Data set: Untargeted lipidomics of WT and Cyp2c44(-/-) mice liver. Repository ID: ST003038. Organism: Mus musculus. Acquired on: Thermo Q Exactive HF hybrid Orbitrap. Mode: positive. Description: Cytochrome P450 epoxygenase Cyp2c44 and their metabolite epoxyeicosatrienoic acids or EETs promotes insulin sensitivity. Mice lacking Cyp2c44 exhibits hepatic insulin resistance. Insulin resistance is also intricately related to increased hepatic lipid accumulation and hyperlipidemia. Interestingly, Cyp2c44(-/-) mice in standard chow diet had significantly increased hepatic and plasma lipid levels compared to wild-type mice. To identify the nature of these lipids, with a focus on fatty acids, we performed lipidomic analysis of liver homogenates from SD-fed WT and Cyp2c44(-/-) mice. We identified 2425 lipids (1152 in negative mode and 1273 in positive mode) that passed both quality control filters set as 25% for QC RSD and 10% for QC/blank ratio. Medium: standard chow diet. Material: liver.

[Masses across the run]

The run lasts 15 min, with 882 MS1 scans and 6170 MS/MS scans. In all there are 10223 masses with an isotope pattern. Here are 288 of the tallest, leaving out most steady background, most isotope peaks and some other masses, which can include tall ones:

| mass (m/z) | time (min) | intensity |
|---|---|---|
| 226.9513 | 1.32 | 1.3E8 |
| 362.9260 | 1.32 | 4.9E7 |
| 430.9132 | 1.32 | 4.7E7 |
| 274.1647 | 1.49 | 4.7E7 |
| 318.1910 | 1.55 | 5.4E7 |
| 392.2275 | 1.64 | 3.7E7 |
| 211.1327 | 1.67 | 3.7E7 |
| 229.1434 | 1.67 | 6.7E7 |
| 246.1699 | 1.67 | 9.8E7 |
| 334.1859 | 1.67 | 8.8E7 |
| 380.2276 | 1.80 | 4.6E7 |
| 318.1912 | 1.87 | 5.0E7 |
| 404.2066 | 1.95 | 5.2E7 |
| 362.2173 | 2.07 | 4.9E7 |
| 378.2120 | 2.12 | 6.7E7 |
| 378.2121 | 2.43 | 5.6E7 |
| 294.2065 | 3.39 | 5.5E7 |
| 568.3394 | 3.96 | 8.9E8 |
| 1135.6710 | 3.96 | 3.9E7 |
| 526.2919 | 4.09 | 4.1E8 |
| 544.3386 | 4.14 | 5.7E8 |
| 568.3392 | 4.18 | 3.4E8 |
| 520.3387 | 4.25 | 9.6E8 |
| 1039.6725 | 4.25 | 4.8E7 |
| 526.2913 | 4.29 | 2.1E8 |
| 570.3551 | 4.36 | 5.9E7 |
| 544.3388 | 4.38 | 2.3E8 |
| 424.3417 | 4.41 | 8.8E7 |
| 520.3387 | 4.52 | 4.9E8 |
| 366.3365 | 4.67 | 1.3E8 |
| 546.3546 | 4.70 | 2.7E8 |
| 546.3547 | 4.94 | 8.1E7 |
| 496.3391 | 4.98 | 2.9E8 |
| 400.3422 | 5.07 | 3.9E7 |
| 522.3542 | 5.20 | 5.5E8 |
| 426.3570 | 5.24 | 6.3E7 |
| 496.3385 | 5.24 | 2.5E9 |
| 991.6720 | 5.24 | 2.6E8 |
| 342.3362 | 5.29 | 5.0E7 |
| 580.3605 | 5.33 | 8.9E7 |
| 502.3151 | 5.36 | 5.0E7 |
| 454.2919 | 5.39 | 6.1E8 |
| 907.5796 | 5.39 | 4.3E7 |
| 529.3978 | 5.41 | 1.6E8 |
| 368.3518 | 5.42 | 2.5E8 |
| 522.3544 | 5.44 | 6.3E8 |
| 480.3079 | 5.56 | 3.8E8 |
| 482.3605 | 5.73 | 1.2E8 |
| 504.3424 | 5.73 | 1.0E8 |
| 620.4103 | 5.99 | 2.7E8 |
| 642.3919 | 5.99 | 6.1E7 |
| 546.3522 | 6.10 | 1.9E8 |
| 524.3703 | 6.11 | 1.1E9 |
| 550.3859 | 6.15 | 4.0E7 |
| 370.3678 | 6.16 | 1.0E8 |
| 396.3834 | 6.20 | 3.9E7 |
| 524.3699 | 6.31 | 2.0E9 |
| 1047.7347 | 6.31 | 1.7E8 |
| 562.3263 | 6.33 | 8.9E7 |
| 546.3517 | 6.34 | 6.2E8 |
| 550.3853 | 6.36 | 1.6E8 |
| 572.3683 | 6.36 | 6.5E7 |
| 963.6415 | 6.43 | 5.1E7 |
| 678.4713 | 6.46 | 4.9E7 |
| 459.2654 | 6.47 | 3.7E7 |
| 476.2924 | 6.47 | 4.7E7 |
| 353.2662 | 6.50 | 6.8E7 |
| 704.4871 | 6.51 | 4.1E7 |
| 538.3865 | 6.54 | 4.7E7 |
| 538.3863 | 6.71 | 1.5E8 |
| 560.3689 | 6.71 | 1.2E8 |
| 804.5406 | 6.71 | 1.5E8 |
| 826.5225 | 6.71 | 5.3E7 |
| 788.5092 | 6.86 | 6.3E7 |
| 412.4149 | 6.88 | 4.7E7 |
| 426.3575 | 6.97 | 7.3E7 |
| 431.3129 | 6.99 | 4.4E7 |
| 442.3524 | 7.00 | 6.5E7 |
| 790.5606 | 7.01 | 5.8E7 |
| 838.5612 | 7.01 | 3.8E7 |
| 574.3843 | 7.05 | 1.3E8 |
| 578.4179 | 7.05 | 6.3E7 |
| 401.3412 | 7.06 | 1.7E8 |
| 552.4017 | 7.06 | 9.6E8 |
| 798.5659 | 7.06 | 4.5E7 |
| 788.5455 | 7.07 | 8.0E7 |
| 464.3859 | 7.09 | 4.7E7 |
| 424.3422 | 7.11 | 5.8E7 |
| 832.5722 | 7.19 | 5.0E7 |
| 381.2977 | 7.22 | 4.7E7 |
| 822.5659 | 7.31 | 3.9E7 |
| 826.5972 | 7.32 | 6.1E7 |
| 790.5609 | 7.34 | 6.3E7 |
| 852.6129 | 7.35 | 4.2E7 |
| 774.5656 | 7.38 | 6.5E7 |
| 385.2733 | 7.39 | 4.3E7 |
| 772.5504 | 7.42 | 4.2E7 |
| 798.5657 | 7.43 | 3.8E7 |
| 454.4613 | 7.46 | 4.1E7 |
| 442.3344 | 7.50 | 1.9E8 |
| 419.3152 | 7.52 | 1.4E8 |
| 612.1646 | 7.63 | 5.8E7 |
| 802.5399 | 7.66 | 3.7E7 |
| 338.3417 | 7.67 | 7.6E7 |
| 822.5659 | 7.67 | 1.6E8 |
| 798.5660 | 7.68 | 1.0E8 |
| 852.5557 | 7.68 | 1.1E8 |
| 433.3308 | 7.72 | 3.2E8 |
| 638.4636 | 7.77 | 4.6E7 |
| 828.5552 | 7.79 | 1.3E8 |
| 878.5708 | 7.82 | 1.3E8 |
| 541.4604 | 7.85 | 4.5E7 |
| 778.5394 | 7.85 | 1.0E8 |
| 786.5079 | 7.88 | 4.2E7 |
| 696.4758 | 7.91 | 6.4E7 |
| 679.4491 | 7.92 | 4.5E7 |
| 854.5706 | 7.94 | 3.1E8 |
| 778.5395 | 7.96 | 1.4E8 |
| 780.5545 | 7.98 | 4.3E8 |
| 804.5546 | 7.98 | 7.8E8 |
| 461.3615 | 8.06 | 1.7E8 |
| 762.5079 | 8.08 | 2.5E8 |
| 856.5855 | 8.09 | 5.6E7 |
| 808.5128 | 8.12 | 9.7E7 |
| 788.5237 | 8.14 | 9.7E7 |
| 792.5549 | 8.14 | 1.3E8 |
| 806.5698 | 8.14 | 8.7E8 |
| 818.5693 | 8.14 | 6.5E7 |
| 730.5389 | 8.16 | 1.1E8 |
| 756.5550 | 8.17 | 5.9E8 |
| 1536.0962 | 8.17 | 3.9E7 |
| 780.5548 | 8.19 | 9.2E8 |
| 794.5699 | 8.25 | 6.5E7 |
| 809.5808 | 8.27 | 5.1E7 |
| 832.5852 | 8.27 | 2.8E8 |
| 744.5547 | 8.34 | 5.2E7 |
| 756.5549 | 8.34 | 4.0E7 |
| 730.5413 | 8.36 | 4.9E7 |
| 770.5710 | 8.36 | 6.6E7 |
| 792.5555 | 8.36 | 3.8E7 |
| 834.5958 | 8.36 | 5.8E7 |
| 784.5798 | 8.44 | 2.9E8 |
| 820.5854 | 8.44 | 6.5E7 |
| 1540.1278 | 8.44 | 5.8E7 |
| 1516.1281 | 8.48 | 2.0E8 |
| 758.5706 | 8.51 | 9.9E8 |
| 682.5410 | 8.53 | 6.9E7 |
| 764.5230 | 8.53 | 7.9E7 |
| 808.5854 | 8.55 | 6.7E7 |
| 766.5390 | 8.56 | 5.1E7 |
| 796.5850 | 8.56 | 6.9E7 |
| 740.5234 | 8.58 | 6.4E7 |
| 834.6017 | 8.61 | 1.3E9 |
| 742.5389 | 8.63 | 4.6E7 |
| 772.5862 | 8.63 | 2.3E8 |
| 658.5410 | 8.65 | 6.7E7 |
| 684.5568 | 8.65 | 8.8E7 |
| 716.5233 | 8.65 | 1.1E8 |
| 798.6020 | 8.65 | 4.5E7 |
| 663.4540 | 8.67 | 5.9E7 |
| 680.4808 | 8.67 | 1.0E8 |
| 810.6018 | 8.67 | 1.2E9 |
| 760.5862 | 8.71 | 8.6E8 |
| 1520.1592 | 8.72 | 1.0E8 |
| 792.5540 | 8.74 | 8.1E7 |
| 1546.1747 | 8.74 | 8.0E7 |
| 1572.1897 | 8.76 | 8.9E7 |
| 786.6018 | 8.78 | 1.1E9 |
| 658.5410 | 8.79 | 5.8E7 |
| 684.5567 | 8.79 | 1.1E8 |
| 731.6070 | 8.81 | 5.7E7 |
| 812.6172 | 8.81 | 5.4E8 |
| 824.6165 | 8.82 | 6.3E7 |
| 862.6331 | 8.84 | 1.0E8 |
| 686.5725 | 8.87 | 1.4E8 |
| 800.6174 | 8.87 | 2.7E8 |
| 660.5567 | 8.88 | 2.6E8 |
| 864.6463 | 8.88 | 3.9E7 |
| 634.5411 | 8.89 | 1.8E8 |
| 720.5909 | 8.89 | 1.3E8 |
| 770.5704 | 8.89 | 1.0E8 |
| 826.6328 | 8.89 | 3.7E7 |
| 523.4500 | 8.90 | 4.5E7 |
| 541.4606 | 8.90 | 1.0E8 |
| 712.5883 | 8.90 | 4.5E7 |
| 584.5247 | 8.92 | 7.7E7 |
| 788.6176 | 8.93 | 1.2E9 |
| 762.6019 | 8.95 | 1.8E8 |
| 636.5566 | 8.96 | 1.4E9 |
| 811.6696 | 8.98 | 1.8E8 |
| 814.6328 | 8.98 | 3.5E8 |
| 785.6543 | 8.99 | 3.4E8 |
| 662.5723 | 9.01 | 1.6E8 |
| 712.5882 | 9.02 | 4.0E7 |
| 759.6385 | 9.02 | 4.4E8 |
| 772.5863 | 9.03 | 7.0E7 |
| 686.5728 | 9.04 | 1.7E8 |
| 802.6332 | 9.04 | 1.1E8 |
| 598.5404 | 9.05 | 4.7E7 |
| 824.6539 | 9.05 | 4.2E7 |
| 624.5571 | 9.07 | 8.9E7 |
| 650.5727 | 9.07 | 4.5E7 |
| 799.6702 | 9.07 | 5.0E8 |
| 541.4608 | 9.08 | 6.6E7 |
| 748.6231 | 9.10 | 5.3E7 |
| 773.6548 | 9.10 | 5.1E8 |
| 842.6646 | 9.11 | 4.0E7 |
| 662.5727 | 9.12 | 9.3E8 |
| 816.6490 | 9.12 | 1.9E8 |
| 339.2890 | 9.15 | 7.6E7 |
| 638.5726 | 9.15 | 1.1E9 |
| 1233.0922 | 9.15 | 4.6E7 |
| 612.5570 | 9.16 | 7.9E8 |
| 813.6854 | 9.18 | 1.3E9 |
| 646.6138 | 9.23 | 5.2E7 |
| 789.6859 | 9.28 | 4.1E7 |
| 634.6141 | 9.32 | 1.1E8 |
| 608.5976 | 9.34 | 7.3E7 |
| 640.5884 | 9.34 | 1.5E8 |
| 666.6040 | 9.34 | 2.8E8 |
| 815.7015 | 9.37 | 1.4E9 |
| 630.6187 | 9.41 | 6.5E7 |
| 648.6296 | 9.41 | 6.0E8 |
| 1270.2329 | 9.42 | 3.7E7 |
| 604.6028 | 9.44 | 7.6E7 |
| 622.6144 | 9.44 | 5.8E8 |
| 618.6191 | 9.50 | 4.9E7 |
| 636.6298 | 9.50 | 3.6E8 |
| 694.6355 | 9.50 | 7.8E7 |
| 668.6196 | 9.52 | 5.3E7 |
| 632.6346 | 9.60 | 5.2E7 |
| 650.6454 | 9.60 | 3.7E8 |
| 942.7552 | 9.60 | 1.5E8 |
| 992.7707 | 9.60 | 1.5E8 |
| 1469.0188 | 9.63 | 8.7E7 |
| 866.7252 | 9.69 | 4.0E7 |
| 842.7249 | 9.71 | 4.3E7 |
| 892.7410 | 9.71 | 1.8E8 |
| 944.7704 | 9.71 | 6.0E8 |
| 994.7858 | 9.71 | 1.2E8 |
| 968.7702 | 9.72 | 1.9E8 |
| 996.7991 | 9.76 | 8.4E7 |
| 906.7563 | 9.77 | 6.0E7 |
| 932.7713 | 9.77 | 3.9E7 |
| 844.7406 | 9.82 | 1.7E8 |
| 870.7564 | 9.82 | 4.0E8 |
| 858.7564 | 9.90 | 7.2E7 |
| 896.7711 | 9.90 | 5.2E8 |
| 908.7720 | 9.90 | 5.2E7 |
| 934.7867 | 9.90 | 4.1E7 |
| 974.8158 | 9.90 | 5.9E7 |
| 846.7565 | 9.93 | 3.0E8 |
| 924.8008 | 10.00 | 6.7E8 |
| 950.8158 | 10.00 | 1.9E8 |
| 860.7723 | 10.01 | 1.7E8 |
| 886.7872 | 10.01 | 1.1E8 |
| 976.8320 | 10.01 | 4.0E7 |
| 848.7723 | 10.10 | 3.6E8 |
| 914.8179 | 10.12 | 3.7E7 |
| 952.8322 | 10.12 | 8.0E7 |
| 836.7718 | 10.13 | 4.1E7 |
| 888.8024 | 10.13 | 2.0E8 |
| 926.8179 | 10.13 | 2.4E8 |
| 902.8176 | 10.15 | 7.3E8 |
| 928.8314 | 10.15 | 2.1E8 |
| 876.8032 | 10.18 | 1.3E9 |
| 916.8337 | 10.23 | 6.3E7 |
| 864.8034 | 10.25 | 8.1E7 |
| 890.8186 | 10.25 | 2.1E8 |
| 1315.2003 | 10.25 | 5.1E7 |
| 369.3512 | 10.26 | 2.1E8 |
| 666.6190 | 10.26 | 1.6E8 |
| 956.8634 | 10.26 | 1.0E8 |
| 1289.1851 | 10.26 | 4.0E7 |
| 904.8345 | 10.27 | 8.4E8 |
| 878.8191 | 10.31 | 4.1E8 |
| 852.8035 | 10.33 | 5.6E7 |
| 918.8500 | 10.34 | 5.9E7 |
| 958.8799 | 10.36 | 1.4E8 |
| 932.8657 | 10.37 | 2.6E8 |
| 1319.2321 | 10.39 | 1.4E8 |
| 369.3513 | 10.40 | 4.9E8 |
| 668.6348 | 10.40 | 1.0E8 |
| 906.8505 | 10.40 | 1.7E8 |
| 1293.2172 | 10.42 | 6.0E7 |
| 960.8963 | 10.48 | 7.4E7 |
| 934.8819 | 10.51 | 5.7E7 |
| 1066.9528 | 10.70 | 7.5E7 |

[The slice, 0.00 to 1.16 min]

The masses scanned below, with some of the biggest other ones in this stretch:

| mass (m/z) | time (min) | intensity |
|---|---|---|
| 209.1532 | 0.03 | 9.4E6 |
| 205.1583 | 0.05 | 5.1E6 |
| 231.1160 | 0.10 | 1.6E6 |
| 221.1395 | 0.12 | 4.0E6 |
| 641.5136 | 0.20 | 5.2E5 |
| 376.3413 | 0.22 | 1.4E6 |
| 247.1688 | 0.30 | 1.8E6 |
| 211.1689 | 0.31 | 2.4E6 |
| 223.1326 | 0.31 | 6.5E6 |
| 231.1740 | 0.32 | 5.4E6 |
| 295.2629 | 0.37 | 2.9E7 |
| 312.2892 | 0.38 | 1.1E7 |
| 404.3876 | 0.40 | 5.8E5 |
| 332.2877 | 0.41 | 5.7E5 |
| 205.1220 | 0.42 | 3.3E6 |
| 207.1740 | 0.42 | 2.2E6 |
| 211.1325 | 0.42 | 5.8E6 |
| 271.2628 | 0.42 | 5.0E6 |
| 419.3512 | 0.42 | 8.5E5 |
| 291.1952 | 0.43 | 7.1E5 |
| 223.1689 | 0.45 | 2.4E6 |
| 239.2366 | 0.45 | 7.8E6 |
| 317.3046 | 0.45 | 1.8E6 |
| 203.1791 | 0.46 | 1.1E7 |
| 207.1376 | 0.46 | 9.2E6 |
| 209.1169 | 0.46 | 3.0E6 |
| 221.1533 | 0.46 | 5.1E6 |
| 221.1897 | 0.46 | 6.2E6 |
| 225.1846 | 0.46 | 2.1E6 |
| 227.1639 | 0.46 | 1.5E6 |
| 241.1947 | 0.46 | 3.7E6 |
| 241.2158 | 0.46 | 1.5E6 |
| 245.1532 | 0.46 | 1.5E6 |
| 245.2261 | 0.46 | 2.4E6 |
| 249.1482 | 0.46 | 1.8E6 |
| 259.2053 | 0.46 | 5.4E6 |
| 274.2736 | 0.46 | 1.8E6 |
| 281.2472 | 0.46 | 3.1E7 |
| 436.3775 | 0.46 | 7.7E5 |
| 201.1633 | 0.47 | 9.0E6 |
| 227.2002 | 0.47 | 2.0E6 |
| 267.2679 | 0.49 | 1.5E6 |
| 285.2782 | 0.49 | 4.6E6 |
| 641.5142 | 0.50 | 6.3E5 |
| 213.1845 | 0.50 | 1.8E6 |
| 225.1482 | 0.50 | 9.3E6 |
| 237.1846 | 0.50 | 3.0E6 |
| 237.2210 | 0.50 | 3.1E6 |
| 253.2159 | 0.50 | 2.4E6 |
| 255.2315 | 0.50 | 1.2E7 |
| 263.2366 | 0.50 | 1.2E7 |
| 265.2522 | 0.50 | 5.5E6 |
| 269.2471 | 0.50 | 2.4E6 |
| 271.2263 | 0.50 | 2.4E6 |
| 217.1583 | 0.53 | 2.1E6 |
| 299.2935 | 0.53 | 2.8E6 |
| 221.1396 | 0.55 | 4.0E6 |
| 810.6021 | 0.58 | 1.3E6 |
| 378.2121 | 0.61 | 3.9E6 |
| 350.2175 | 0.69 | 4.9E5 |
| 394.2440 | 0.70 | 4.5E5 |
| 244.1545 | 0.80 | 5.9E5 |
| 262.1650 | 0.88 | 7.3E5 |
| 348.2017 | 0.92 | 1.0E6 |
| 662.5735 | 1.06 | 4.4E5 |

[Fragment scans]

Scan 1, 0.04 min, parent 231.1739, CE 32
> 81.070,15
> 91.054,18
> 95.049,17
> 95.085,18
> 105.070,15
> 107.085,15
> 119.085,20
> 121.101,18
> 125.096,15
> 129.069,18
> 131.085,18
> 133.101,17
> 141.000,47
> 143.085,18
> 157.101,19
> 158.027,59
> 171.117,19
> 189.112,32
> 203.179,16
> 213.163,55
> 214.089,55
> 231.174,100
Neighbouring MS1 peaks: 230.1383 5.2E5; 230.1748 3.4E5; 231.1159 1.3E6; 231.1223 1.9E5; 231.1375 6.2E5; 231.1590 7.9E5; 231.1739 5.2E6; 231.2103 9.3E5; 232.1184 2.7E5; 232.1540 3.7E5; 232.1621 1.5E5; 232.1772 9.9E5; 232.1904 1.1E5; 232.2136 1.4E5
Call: The ion is C16H23O+. (p = 0.93).
Fragment ions:
  231.174 C16H23O+ (precursor)
  213.163 C16H21+ (H2O lost)
  203.179 C15H23+ (CO lost)
  171.117 C13H15+ (C3H8O lost)
  157.101 C12H13+ (C4H10O lost)
  143.085 C11H11+ (C5H12O lost)
  133.101 C10H13+ (C6H10O lost)
  131.085 C10H11+
  129.069 C10H9+
  125.096 C8H13O+
  119.085 C9H11+
  107.085 C8H11+
  105.070 C8H9+
  95.085 C7H11+
  95.049 C6H7O+
  91.054 C7H7+
  81.070 C6H9+

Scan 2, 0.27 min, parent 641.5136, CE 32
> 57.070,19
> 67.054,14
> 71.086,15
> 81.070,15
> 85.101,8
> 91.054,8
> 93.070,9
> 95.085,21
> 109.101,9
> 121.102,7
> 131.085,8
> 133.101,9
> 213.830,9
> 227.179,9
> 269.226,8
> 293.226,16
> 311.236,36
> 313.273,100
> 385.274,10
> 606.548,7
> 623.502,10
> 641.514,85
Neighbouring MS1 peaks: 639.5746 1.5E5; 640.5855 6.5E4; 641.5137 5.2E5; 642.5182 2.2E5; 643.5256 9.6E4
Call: C41H69O5+; most likely C41H68O5 as [M+H]+. No structure assigned. (p = 0.85). Likely class: Glycerolipids.
Fragment ions:
  641.514 C41H69O5+ (precursor)
  623.502 C41H67O4+ (H2O lost)
  385.274 C25H37O3+
  313.273 C19H37O3+
  311.236 C22H31O+
  293.226 C22H29+
  269.226 C20H29+
  227.179 C17H23+
  133.101 C10H13+
  131.085 C10H11+
  109.101 C8H13+
  95.085 C7H11+
  93.070 C7H9+
  91.054 C7H7+
  85.101 C6H13+
  81.070 C6H9+
  71.086 C5H11+
  67.054 C5H7+
  57.070 C4H9+

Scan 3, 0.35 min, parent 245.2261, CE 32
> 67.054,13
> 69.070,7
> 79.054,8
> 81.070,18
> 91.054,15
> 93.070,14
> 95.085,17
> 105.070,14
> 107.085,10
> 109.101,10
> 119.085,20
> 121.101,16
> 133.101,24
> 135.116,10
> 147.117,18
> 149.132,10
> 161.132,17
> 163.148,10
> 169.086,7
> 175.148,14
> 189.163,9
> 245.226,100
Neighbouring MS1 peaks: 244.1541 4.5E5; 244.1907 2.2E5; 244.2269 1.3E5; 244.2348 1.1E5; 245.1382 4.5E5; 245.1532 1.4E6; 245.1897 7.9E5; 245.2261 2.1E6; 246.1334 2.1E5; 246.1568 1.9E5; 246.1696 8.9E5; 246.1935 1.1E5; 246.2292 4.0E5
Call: The ion is C18H29+. (p = 1.00).
Fragment ions:
  245.226 C18H29+ (precursor)
  189.163 C14H21+ (C4H8 lost)
  175.148 C13H19+ (C5H10 lost)
  163.148 C12H19+ (C6H10 lost)
  161.132 C12H17+ (C6H12 lost)
  149.132 C11H17+ (C7H12 lost)
  147.117 C11H15+ (C7H14 lost)
  135.116 C10H15+
  133.101 C10H13+
  119.085 C9H11+
  109.101 C8H13+
  107.085 C8H11+
  105.070 C8H9+
  95.085 C7H11+
  93.070 C7H9+
  91.054 C7H7+
  81.070 C6H9+
  79.054 C6H7+
  69.070 C5H9+
  67.054 C5H7+

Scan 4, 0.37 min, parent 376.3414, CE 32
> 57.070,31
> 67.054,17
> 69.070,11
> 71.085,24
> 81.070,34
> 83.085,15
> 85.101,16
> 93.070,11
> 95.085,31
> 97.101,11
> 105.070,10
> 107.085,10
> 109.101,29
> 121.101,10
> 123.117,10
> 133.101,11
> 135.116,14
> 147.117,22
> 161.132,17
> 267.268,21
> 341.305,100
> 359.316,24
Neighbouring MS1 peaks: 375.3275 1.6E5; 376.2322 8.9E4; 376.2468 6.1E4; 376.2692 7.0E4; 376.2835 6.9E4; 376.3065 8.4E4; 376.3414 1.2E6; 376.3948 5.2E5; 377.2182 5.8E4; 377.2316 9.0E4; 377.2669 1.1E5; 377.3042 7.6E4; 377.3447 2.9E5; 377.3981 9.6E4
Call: The ion is C21H46NO4+. (p = 1.00). Likely class: Glycerolipids.
Fragment ions:
  359.316 C21H43O4+ (NH3 lost)
  341.305 C21H41O3+ (H2O + NH3 lost)
  267.268 C18H35O+
  161.132 C12H17+
  147.117 C11H15+
  135.116 C10H15+
  133.101 C10H13+
  109.101 C8H13+
  107.085 C8H11+
  105.070 C8H9+
  97.101 C7H13+
  95.085 C7H11+
  93.070 C7H9+
  85.101 C6H13+
  83.085 C6H11+
  81.070 C6H9+
  71.085 C5H11+
  69.070 C5H9+
  67.054 C5H7+
  57.070 C4H9+

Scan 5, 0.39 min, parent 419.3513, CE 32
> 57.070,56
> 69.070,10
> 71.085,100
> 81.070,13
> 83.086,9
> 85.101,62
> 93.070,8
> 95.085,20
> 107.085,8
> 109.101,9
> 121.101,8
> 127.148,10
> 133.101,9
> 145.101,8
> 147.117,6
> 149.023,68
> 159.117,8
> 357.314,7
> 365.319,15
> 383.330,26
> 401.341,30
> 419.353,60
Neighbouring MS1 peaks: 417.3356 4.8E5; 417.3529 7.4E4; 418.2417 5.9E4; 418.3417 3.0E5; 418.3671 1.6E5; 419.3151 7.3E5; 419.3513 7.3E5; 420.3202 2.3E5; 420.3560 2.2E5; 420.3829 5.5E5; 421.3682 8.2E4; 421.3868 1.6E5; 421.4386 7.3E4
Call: The ion is C27H47O3+. (p = 1.00). Likely class: Steroids and steroid derivatives.
Fragment ions:
  419.353 C27H47O3+ (precursor)
  401.341 C27H45O2+ (H2O lost)
  383.330 C27H43O+ (2 H2O lost)
  365.319 C27H41+ (3 H2O lost)
  357.314 C25H41O+ (C2H6O2 lost)
  159.117 C12H15+
  147.117 C11H15+
  145.101 C11H13+
  133.101 C10H13+
  127.148 C9H19+
  109.101 C8H13+
  107.085 C8H11+
  95.085 C7H11+
  93.070 C7H9+
  85.101 C6H13+
  83.086 C6H11+
  81.070 C6H9+
  71.085 C5H11+
  69.070 C5H9+
  57.070 C4H9+

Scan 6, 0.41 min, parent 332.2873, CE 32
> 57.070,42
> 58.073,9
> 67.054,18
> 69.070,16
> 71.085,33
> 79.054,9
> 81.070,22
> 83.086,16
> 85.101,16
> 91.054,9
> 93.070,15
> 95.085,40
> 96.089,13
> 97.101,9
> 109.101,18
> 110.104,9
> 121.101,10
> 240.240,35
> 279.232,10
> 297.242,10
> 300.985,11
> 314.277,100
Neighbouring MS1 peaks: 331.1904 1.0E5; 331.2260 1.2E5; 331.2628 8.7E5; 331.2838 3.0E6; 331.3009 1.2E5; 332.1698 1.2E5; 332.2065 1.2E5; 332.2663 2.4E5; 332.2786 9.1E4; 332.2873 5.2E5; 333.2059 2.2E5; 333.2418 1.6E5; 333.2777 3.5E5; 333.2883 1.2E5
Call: Best ion formula, uncertain: C19H39O4+. The selected precursor is its M+1 isotope peak. (p = 0.58) The spectrum may be mixed.

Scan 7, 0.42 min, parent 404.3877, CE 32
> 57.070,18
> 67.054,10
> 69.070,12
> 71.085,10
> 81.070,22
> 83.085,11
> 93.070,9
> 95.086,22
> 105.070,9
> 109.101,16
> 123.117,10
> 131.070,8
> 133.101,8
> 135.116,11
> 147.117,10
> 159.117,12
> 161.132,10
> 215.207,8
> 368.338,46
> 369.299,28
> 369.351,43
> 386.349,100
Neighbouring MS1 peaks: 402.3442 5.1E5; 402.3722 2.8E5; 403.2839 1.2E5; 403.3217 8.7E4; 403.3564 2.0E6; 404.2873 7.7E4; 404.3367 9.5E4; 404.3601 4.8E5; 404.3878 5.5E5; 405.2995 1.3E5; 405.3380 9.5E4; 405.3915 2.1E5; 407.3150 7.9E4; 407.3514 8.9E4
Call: Losses from the precursor: H2O + NH3 to 369.351. Fragments with one fitting formula: 161.132 C12H17+, 159.117 C12H15+, 147.117 C11H15+, 135.116 C10H15+, 133.101 C10H13+, 109.101 C8H13+, 105.070 C8H9+, 95.086 C7H11+, 93.070 C7H9+, 83.085 C6H11+, 81.070 C6H9+, 71.085 C5H11+, 69.070 C5H9+, 67.054 C5H7+, 57.070 C4H9+. Formula: undetermined. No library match. The spectrum may be mixed.

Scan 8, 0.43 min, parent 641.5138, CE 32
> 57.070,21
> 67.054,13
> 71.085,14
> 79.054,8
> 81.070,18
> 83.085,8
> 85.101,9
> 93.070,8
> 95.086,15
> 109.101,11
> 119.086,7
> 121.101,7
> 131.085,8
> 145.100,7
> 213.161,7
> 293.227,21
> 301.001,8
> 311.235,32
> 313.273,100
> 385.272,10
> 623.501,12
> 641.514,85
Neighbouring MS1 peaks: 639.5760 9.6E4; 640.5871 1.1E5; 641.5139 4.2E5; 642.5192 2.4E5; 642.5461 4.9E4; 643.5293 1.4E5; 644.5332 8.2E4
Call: C41H69O5+; most likely C41H68O5 as [M+H]+. No structure assigned. (p = 0.85). Likely class: Glycerolipids.
Fragment ions:
  641.514 C41H69O5+ (precursor)
  623.501 C41H67O4+ (H2O lost)
  385.272 C25H37O3+
  313.273 C19H37O3+
  311.235 C22H31O+
  293.227 C22H29+
  145.100 C11H13+
  131.085 C10H11+
  119.086 C9H11+
  109.101 C8H13+
  95.086 C7H11+
  93.070 C7H9+
  85.101 C6H13+
  83.085 C6H11+
  81.070 C6H9+
  79.054 C6H7+
  71.085 C5H11+
  67.054 C5H7+
  57.070 C4H9+

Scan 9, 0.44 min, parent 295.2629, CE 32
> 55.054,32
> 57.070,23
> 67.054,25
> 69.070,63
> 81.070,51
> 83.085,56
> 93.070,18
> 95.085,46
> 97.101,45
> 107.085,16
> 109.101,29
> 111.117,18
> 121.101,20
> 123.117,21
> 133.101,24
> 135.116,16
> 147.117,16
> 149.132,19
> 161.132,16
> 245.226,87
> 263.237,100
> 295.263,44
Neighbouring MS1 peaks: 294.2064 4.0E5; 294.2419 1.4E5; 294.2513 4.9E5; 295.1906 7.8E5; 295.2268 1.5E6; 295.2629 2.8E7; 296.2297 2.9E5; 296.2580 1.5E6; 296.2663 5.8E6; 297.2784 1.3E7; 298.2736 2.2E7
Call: The ion is C19H35O2+. (p = 1.00). Likely class: Fatty Acyls.
Fragment ions:
  295.263 C19H35O2+ (precursor)
  263.237 C18H31O+ (CH4O lost)
  245.226 C18H29+
  161.132 C12H17+
  149.132 C11H17+
  147.117 C11H15+
  135.116 C10H15+
  133.101 C10H13+
  111.117 C8H15+
  109.101 C8H13+
  107.085 C8H11+
  97.101 C7H13+
  95.085 C7H11+
  93.070 C7H9+
  83.085 C6H11+
  81.070 C6H9+
  69.070 C5H9+
  67.054 C5H7+
  57.070 C4H9+
  55.054 C4H7+

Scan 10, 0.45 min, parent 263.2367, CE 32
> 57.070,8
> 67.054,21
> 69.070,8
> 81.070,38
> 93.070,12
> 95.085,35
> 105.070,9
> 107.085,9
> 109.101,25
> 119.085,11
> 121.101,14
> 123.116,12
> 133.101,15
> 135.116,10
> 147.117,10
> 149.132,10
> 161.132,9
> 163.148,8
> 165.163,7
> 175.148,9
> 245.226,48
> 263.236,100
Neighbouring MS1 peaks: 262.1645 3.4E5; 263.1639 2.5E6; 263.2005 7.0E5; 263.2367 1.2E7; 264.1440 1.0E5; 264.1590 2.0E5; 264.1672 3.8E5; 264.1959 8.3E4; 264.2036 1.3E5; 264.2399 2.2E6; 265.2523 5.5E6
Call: The ion is C18H31O+. (p = 1.00). Likely class: Fatty Acyls.
Fragment ions:
  263.236 C18H31O+ (precursor)
  245.226 C18H29+ (H2O lost)
  175.148 C13H19+ (C5H12O lost)
  165.163 C12H21+ (C6H10O lost)
  163.148 C12H19+
  161.132 C12H17+
  149.132 C11H17+
  147.117 C11H15+
  135.116 C10H15+
  133.101 C10H13+
  119.085 C9H11+
  109.101 C8H13+
  107.085 C8H11+
  105.070 C8H9+
  95.085 C7H11+
  93.070 C7H9+
  81.070 C6H9+
  69.070 C5H9+
  67.054 C5H7+
  57.070 C4H9+

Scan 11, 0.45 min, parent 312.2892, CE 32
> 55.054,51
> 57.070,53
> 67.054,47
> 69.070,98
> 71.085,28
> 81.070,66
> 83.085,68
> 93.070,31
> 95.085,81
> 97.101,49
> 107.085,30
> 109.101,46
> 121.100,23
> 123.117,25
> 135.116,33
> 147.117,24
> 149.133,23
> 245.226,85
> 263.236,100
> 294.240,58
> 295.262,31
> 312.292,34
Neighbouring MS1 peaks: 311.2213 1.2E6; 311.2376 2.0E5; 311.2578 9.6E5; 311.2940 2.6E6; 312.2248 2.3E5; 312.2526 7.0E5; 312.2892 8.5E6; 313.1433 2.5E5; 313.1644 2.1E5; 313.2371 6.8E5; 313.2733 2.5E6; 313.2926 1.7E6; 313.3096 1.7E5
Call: The ion is C19H38NO2+. (p = 1.00). Likely class: Fatty Acyls.
Fragment ions:
  312.292 C19H38NO2+ (precursor)
  295.262 C19H35O2+ (NH3 lost)
  263.236 C18H31O+
  245.226 C18H29+
  149.133 C11H17+
  147.117 C11H15+
  135.116 C10H15+
  109.101 C8H13+
  107.085 C8H11+
  97.101 C7H13+
  95.085 C7H11+
  93.070 C7H9+
  83.085 C6H11+
  81.070 C6H9+
  71.085 C5H11+
  69.070 C5H9+
  67.054 C5H7+
  57.070 C4H9+
  55.054 C4H7+

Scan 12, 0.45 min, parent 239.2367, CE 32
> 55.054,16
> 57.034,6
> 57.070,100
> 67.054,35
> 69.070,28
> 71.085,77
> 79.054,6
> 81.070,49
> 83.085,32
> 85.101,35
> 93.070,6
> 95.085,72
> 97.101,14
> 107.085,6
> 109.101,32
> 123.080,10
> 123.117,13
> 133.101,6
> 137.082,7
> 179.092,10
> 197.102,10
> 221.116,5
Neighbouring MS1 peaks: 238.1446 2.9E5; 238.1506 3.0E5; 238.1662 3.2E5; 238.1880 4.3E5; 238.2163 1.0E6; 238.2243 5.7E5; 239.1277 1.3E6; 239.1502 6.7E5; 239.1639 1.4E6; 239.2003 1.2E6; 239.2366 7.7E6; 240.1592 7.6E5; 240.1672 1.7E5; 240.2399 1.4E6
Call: The ion is C16H31O+. (p = 1.00). Likely class: Fatty Acyls.
Fragment ions:
  109.101 C8H13+
  107.085 C8H11+
  97.101 C7H13+
  95.085 C7H11+
  93.070 C7H9+
  85.101 C6H13+
  83.085 C6H11+
  81.070 C6H9+
  79.054 C6H7+
  71.085 C5H11+
  69.070 C5H9+
  67.054 C5H7+
  57.070 C4H9+
  57.034 C3H5O+
  55.054 C4H7+

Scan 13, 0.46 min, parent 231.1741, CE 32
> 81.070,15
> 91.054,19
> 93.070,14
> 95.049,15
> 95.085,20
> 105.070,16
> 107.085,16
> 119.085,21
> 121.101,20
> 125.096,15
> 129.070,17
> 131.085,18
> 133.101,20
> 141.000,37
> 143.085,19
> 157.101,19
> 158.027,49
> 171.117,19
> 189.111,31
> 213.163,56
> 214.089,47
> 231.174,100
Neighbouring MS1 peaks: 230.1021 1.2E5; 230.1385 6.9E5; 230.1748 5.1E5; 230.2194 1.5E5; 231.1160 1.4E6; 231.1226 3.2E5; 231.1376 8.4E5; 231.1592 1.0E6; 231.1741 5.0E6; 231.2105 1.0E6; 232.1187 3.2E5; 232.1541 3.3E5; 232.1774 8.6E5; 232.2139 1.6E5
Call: The ion is C16H23O+. (p = 0.93).
Fragment ions:
  231.174 C16H23O+ (precursor)
  213.163 C16H21+ (H2O lost)
  171.117 C13H15+ (C3H8O lost)
  157.101 C12H13+ (C4H10O lost)
  143.085 C11H11+ (C5H12O lost)
  133.101 C10H13+ (C6H10O lost)
  131.085 C10H11+
  129.070 C10H9+
  125.096 C8H13O+
  119.085 C9H11+
  107.085 C8H11+
  105.070 C8H9+
  95.085 C7H11+
  95.049 C6H7O+
  93.070 C7H9+
  91.054 C7H7+
  81.070 C6H9+

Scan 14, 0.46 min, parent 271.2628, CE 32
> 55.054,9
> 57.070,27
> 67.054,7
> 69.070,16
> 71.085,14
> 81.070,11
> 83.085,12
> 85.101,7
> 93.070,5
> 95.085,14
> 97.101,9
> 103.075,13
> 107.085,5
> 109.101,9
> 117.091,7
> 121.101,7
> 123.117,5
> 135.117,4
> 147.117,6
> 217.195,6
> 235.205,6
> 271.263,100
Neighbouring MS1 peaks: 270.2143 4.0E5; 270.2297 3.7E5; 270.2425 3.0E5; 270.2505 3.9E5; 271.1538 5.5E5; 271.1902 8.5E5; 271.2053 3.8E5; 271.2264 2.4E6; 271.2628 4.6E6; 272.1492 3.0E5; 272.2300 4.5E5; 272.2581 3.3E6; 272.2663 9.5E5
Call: C17H35O2+; most likely C17H34O2 as [M+H]+. No structure assigned. (p = 0.96). Likely class: Fatty Acyls.
Fragment ions:
  271.263 C17H35O2+ (precursor)
  135.117 C10H15+
  117.091 C6H13O2+
  109.101 C8H13+
  107.085 C8H11+
  103.075 C5H11O2+
  97.101 C7H13+
  95.085 C7H11+
  93.070 C7H9+
  85.101 C6H13+
  83.085 C6H11+
  81.070 C6H9+
  71.085 C5H11+
  69.070 C5H9+
  67.054 C5H7+
  57.070 C4H9+
  55.054 C4H7+
Candidates for C17H34O2 [M+H]+, with the chance of each:
  Methyl hexadecanoate, CCCCCCCCCCCCCCCC(=O)OC (0.37)
  not listed (0.63)

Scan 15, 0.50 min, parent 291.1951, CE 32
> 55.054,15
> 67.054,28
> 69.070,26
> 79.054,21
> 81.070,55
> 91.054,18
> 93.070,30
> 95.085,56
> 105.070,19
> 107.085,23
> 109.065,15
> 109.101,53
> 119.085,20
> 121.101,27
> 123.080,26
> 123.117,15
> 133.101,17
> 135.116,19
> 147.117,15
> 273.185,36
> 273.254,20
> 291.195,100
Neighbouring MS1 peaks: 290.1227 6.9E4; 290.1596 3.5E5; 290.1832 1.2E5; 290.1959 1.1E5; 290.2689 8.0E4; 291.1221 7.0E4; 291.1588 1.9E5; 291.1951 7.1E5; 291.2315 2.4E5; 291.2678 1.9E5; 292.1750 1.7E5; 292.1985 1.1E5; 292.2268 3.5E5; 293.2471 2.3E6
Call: The ion is C18H27O3+. (p = 0.99).
Fragment ions:
  291.195 C18H27O3+ (precursor)
  273.185 C18H25O2+ (H2O lost)
  147.117 C11H15+
  135.116 C10H15+
  133.101 C10H13+
  119.085 C9H11+
  109.101 C8H13+
  109.065 C7H9O+
  107.085 C8H11+
  105.070 C8H9+
  95.085 C7H11+
  93.070 C7H9+
  91.054 C7H7+
  81.070 C6H9+
  79.054 C6H7+
  69.070 C5H9+
  67.054 C5H7+
  55.054 C4H7+

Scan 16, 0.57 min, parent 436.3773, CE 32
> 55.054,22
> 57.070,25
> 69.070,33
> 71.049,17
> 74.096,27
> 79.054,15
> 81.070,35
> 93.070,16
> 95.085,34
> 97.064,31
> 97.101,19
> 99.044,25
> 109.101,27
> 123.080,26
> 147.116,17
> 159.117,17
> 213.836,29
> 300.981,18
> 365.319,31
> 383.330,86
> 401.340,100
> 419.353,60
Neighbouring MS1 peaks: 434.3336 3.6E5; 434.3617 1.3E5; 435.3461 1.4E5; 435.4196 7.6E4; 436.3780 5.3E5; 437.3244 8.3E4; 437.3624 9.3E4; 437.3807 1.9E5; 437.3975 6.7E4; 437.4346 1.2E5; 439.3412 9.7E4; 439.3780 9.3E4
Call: The ion is C27H50NO3+. (p = 1.00).
Fragment ions:
  419.353 C27H47O3+ (NH3 lost)
  401.340 C27H45O2+ (H2O + NH3 lost)
  383.330 C27H43O+ (2 H2O + NH3 lost)
  365.319 C27H41+
  159.117 C12H15+
  147.116 C11H15+
  109.101 C8H13+
  99.044 C5H7O2+
  97.101 C7H13+
  97.064 C6H9O+
  95.085 C7H11+
  93.070 C7H9+
  81.070 C6H9+
  79.054 C6H7+
  71.049 C4H7O+
  69.070 C5H9+
  57.070 C4H9+
  55.054 C4H7+

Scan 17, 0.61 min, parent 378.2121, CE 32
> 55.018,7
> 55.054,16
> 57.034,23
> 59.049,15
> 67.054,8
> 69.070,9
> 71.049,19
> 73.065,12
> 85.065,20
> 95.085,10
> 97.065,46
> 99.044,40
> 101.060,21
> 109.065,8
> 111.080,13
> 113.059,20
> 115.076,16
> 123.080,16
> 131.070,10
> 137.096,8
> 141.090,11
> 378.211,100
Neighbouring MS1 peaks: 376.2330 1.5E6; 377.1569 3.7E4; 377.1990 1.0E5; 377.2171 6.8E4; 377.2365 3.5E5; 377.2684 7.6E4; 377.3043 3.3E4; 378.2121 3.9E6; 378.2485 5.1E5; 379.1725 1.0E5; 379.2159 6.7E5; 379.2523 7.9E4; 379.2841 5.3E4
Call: Best ion formula, uncertain: C17H32NO8+. This scan alone may not settle the call. (p = 0.89).
Fragment ions:
  378.211 C17H32NO8+ (precursor)
  141.090 C8H13O2+
  137.096 C9H13O+
  131.070 C6H11O3+
  115.076 C6H11O2+
  113.059 C6H9O2+
  111.080 C7H11O+
  109.065 C7H9O+
  101.060 C5H9O2+
  99.044 C5H7O2+
  97.065 C6H9O+
  95.085 C7H11+
  85.065 C5H9O+
  73.065 C4H9O+
  71.049 C4H7O+
  69.070 C5H9+
  67.054 C5H7+
  59.049 C3H7O+
  57.034 C3H5O+
  55.054 C4H7+
  55.018 C3H3O+
Candidates for C17H28O8 [M+NH4]+, with the chance of each:
  C(OCC(COCC1CO1)(COCC1CO1)COCC1CO1)C1CO1 (0.19)
  not listed (0.81)

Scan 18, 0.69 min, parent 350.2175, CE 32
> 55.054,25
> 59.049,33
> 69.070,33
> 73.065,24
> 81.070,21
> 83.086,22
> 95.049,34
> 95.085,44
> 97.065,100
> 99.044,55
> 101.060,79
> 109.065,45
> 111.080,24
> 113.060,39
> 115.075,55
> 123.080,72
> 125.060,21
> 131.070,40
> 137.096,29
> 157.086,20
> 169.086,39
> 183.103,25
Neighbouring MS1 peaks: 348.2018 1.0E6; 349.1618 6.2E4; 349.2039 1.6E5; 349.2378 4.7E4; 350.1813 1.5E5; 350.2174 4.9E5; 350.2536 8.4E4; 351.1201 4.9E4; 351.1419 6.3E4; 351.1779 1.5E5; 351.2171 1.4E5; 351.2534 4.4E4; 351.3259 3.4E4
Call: The ion is C16H32NO7+. (p = 1.00).
Fragment ions:
  183.103 C13H13N+•
  169.086 C9H13O3+
  157.086 C8H13O3+
  137.096 C9H13O+
  131.070 C6H11O3+
  125.060 C7H9O2+
  115.075 C6H11O2+
  113.060 C6H9O2+
  111.080 C7H11O+
  109.065 C7H9O+
  101.060 C5H9O2+
  99.044 C5H7O2+
  97.065 C6H9O+
  95.085 C7H11+
  95.049 C6H7O+
  83.086 C6H11+
  81.070 C6H9+
  73.065 C4H9O+
  69.070 C5H9+
  59.049 C3H7O+
  55.054 C4H7+

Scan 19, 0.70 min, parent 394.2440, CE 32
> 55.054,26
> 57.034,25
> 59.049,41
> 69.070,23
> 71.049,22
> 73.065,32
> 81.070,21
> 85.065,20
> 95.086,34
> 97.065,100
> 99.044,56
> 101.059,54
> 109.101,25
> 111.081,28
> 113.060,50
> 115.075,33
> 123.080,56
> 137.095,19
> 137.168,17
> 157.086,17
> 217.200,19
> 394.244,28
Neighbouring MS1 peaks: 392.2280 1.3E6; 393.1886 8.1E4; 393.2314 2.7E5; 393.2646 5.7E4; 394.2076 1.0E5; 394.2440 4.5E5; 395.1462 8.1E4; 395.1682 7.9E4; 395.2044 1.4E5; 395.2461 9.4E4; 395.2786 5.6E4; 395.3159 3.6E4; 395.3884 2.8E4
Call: C18H36NO8+; most likely C18H32O8 as [M+NH4]+. No structure assigned. (p = 0.80).
Fragment ions:
  394.244 C18H36NO8+ (precursor)
  157.086 C8H13O3+
  137.095 C9H13O+
  115.075 C6H11O2+
  113.060 C6H9O2+
  111.081 C7H11O+
  109.101 C8H13+
  101.059 C5H9O2+
  99.044 C5H7O2+
  97.065 C6H9O+
  95.086 C7H11+
  85.065 C5H9O+
  81.070 C6H9+
  73.065 C4H9O+
  71.049 C4H7O+
  69.070 C5H9+
  59.049 C3H7O+
  57.034 C3H5O+
  55.054 C4H7+

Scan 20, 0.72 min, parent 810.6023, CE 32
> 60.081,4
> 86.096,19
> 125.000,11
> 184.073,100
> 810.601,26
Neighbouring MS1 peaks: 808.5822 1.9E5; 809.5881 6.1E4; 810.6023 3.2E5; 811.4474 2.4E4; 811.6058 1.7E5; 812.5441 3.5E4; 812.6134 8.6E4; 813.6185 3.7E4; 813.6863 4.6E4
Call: [M+H]+ of PC 38:4, C46H84NO8P (rule-based lipid annotation).
Fragment ions:
  810.601 C46H85NO8P+ (precursor)
  184.073 C5H15NO4P+
  125.000 C2H6O4P+
  86.096 C5H12N+
  60.081 C3H10N+

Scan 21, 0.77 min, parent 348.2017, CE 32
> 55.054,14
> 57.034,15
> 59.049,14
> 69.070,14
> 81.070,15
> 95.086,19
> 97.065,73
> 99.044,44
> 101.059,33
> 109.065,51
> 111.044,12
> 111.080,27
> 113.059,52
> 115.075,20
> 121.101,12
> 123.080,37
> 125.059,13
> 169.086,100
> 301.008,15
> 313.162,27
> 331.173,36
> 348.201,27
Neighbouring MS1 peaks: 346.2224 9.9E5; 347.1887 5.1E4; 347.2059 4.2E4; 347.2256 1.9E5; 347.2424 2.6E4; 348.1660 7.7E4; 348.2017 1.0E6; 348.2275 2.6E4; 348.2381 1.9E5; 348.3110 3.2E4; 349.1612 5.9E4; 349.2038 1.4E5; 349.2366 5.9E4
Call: The ion is C16H30NO7+. (p = 0.98).
Fragment ions:
  348.201 C16H30NO7+ (precursor)
  331.173 C16H27O7+ (NH3 lost)
  313.162 C16H25O6+ (H2O + NH3 lost)
  169.086 C9H13O3+
  125.059 C7H9O2+
  115.075 C6H11O2+
  113.059 C6H9O2+
  111.080 C7H11O+
  111.044 C6H7O2+
  109.065 C7H9O+
  101.059 C5H9O2+
  99.044 C5H7O2+
  97.065 C6H9O+
  95.086 C7H11+
  81.070 C6H9+
  69.070 C5H9+
  59.049 C3H7O+
  57.034 C3H5O+
  55.054 C4H7+

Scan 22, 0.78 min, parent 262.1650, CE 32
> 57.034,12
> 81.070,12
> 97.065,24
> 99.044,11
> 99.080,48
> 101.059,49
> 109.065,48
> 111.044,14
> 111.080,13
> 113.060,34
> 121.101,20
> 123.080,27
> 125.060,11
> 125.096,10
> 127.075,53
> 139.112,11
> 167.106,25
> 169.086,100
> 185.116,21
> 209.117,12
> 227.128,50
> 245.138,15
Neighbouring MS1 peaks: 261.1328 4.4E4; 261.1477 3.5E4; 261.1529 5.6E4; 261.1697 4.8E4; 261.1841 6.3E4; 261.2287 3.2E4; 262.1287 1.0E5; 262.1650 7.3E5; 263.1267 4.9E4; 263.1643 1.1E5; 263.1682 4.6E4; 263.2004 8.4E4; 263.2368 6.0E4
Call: The ion is C12H24NO5+. (p = 1.00).
Fragment ions:
  245.138 C12H21O5+ (NH3 lost)
  227.128 C12H19O4+ (H2O + NH3 lost)
  209.117 C12H17O3+ (2 H2O + NH3 lost)
  185.116 C10H17O3+ (C2H7NO2 lost)
  169.086 C9H13O3+
  167.106 C10H15O2+
  139.112 C9H15O+
  127.075 C7H11O2+
  125.096 C8H13O+
  125.060 C7H9O2+
  113.060 C6H9O2+
  111.080 C7H11O+
  111.044 C6H7O2+
  109.065 C7H9O+
  101.059 C5H9O2+
  99.080 C6H11O+
  99.044 C5H7O2+
  97.065 C6H9O+
  81.070 C6H9+
  57.034 C3H5O+

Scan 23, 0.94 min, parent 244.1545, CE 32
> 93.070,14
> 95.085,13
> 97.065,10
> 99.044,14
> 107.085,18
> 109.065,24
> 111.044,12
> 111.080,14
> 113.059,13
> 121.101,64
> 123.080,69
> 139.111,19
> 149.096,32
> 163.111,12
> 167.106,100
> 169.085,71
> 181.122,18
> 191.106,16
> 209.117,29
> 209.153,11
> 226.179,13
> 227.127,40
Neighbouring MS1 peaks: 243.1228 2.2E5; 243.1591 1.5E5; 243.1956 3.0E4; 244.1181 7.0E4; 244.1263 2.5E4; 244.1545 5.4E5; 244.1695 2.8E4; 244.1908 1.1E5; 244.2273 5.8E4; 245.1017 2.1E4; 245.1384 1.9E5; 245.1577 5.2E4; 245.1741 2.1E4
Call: The ion is C12H22NO4+. (p = 1.00).
Fragment ions:
  227.127 C12H19O4+ (NH3 lost)
  209.117 C12H17O3+ (H2O + NH3 lost)
  191.106 C12H15O2+ (2 H2O + NH3 lost)
  181.122 C11H17O2+ (CH5NO2 lost)
  169.085 C9H13O3+ (C3H9NO lost)
  167.106 C10H15O2+ (C2H7NO2 lost)
  163.111 C11H15O+
  149.096 C10H13O+
  139.111 C9H15O+
  113.059 C6H9O2+
  111.080 C7H11O+
  111.044 C6H7O2+
  109.065 C7H9O+
  107.085 C8H11+
  99.044 C5H7O2+
  97.065 C6H9O+
  95.085 C7H11+
  93.070 C7H9+

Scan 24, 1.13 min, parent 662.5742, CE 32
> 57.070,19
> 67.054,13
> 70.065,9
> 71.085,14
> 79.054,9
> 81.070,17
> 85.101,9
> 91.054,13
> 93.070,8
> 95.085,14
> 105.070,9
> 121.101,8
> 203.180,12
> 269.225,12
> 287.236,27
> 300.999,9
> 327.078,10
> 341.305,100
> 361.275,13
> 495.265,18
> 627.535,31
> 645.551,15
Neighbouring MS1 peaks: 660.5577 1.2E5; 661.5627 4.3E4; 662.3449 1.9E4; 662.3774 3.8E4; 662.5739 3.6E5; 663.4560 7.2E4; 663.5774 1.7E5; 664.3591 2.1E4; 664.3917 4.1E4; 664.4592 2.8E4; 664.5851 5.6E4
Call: DG 18:0_20:4, C41H72O5, [M+NH4]+; diacylglycerol by its class-specific fragments.
Fragment ions:
  627.535 C41H71O4+ (H2O + NH3 lost)
  361.275 C23H37O3+
  341.305 C21H41O3+
  287.236 C20H31O+
  269.225 C20H29+
  203.180 C15H23+
  105.070 C8H9+
  95.085 C7H11+
  93.070 C7H9+
  91.054 C7H7+
  85.101 C6H13+
  81.070 C6H9+
  79.054 C6H7+
  71.085 C5H11+
  70.065 C4H8N+
  67.054 C5H7+
  57.070 C4H9+

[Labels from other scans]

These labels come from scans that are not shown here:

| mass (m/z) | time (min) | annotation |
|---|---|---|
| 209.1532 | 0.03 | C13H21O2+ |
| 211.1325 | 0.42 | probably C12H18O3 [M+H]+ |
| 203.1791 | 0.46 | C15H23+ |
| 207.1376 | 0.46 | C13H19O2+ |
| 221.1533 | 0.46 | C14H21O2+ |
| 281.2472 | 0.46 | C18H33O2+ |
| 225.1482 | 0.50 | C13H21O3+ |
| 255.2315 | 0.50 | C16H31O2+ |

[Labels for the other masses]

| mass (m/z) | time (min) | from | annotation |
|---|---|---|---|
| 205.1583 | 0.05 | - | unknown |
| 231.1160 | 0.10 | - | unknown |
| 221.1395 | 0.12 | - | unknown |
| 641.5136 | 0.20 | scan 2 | probably C41H68O5 [M+H]+ |
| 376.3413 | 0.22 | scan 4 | C21H46NO4+ |
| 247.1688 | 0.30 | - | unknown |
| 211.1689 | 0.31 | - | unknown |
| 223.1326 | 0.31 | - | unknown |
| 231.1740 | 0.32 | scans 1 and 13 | C16H23O+ |
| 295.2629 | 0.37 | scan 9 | C19H35O2+ |
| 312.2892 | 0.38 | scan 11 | C19H38NO2+ |
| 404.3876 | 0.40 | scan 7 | unknown |
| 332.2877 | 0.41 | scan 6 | perhaps an isotope peak of C19H39O4+ |
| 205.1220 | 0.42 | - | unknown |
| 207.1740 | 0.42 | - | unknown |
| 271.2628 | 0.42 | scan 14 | probably C17H34O2 [M+H]+ |
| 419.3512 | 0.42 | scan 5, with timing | C27H47O3+, probably an in-source fragment of the molecule that gives 436.3775 (C27H50NO3+) |
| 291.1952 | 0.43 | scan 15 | C18H27O3+ |
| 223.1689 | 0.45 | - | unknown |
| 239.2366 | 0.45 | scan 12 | C16H31O+ |
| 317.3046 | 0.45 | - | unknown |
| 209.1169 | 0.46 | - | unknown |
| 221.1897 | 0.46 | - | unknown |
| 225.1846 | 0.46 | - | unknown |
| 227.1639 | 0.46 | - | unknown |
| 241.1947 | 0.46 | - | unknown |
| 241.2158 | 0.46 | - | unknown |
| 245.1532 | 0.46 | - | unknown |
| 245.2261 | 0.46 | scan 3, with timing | probably [M+H-2H2O]+ of the molecule that gives 281.2472 (C18H32O2) |
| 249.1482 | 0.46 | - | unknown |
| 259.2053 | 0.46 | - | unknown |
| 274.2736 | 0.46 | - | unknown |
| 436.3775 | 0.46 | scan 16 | C27H50NO3+ |
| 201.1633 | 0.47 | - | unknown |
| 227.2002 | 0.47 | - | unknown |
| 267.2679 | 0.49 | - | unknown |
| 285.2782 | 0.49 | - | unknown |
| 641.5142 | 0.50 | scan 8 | probably C41H68O5 [M+H]+ |
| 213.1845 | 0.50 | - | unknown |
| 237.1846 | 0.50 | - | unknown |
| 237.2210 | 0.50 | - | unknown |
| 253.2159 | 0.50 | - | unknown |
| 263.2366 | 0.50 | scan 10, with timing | probably [M+H-H2O]+ of the molecule that gives 281.2472 (C18H32O2) |
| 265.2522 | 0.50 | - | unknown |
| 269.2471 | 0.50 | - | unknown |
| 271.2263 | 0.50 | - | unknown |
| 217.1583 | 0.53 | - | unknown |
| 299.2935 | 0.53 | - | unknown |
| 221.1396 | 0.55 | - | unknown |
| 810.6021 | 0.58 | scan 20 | PC 38:4, C46H84NO8P [M+H]+ |
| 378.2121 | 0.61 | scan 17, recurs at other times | tentatively C17H32NO8+ (perhaps background, or a peak's tail) |
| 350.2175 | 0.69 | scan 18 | C16H32NO7+ |
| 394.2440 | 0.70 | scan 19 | probably C18H32O8 [M+NH4]+ |
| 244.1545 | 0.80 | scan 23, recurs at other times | C12H22NO4+ (perhaps background, or a peak's tail) |
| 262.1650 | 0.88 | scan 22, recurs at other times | C12H24NO5+ (perhaps background, or a peak's tail) |
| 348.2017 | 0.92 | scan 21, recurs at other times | C16H30NO7+ (perhaps background, or a peak's tail) |
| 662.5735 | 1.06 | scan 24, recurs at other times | DG 18:0_20:4, C41H72O5 [M+NH4]+ (perhaps background, or a peak's tail) |

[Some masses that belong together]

- At 0.46 min, 3 masses probably come from one molecule, C18H32O2: 281.2472 [M+H]+, 263.2366 [M+H-H2O]+ and 245.2261 [M+H-2H2O]+.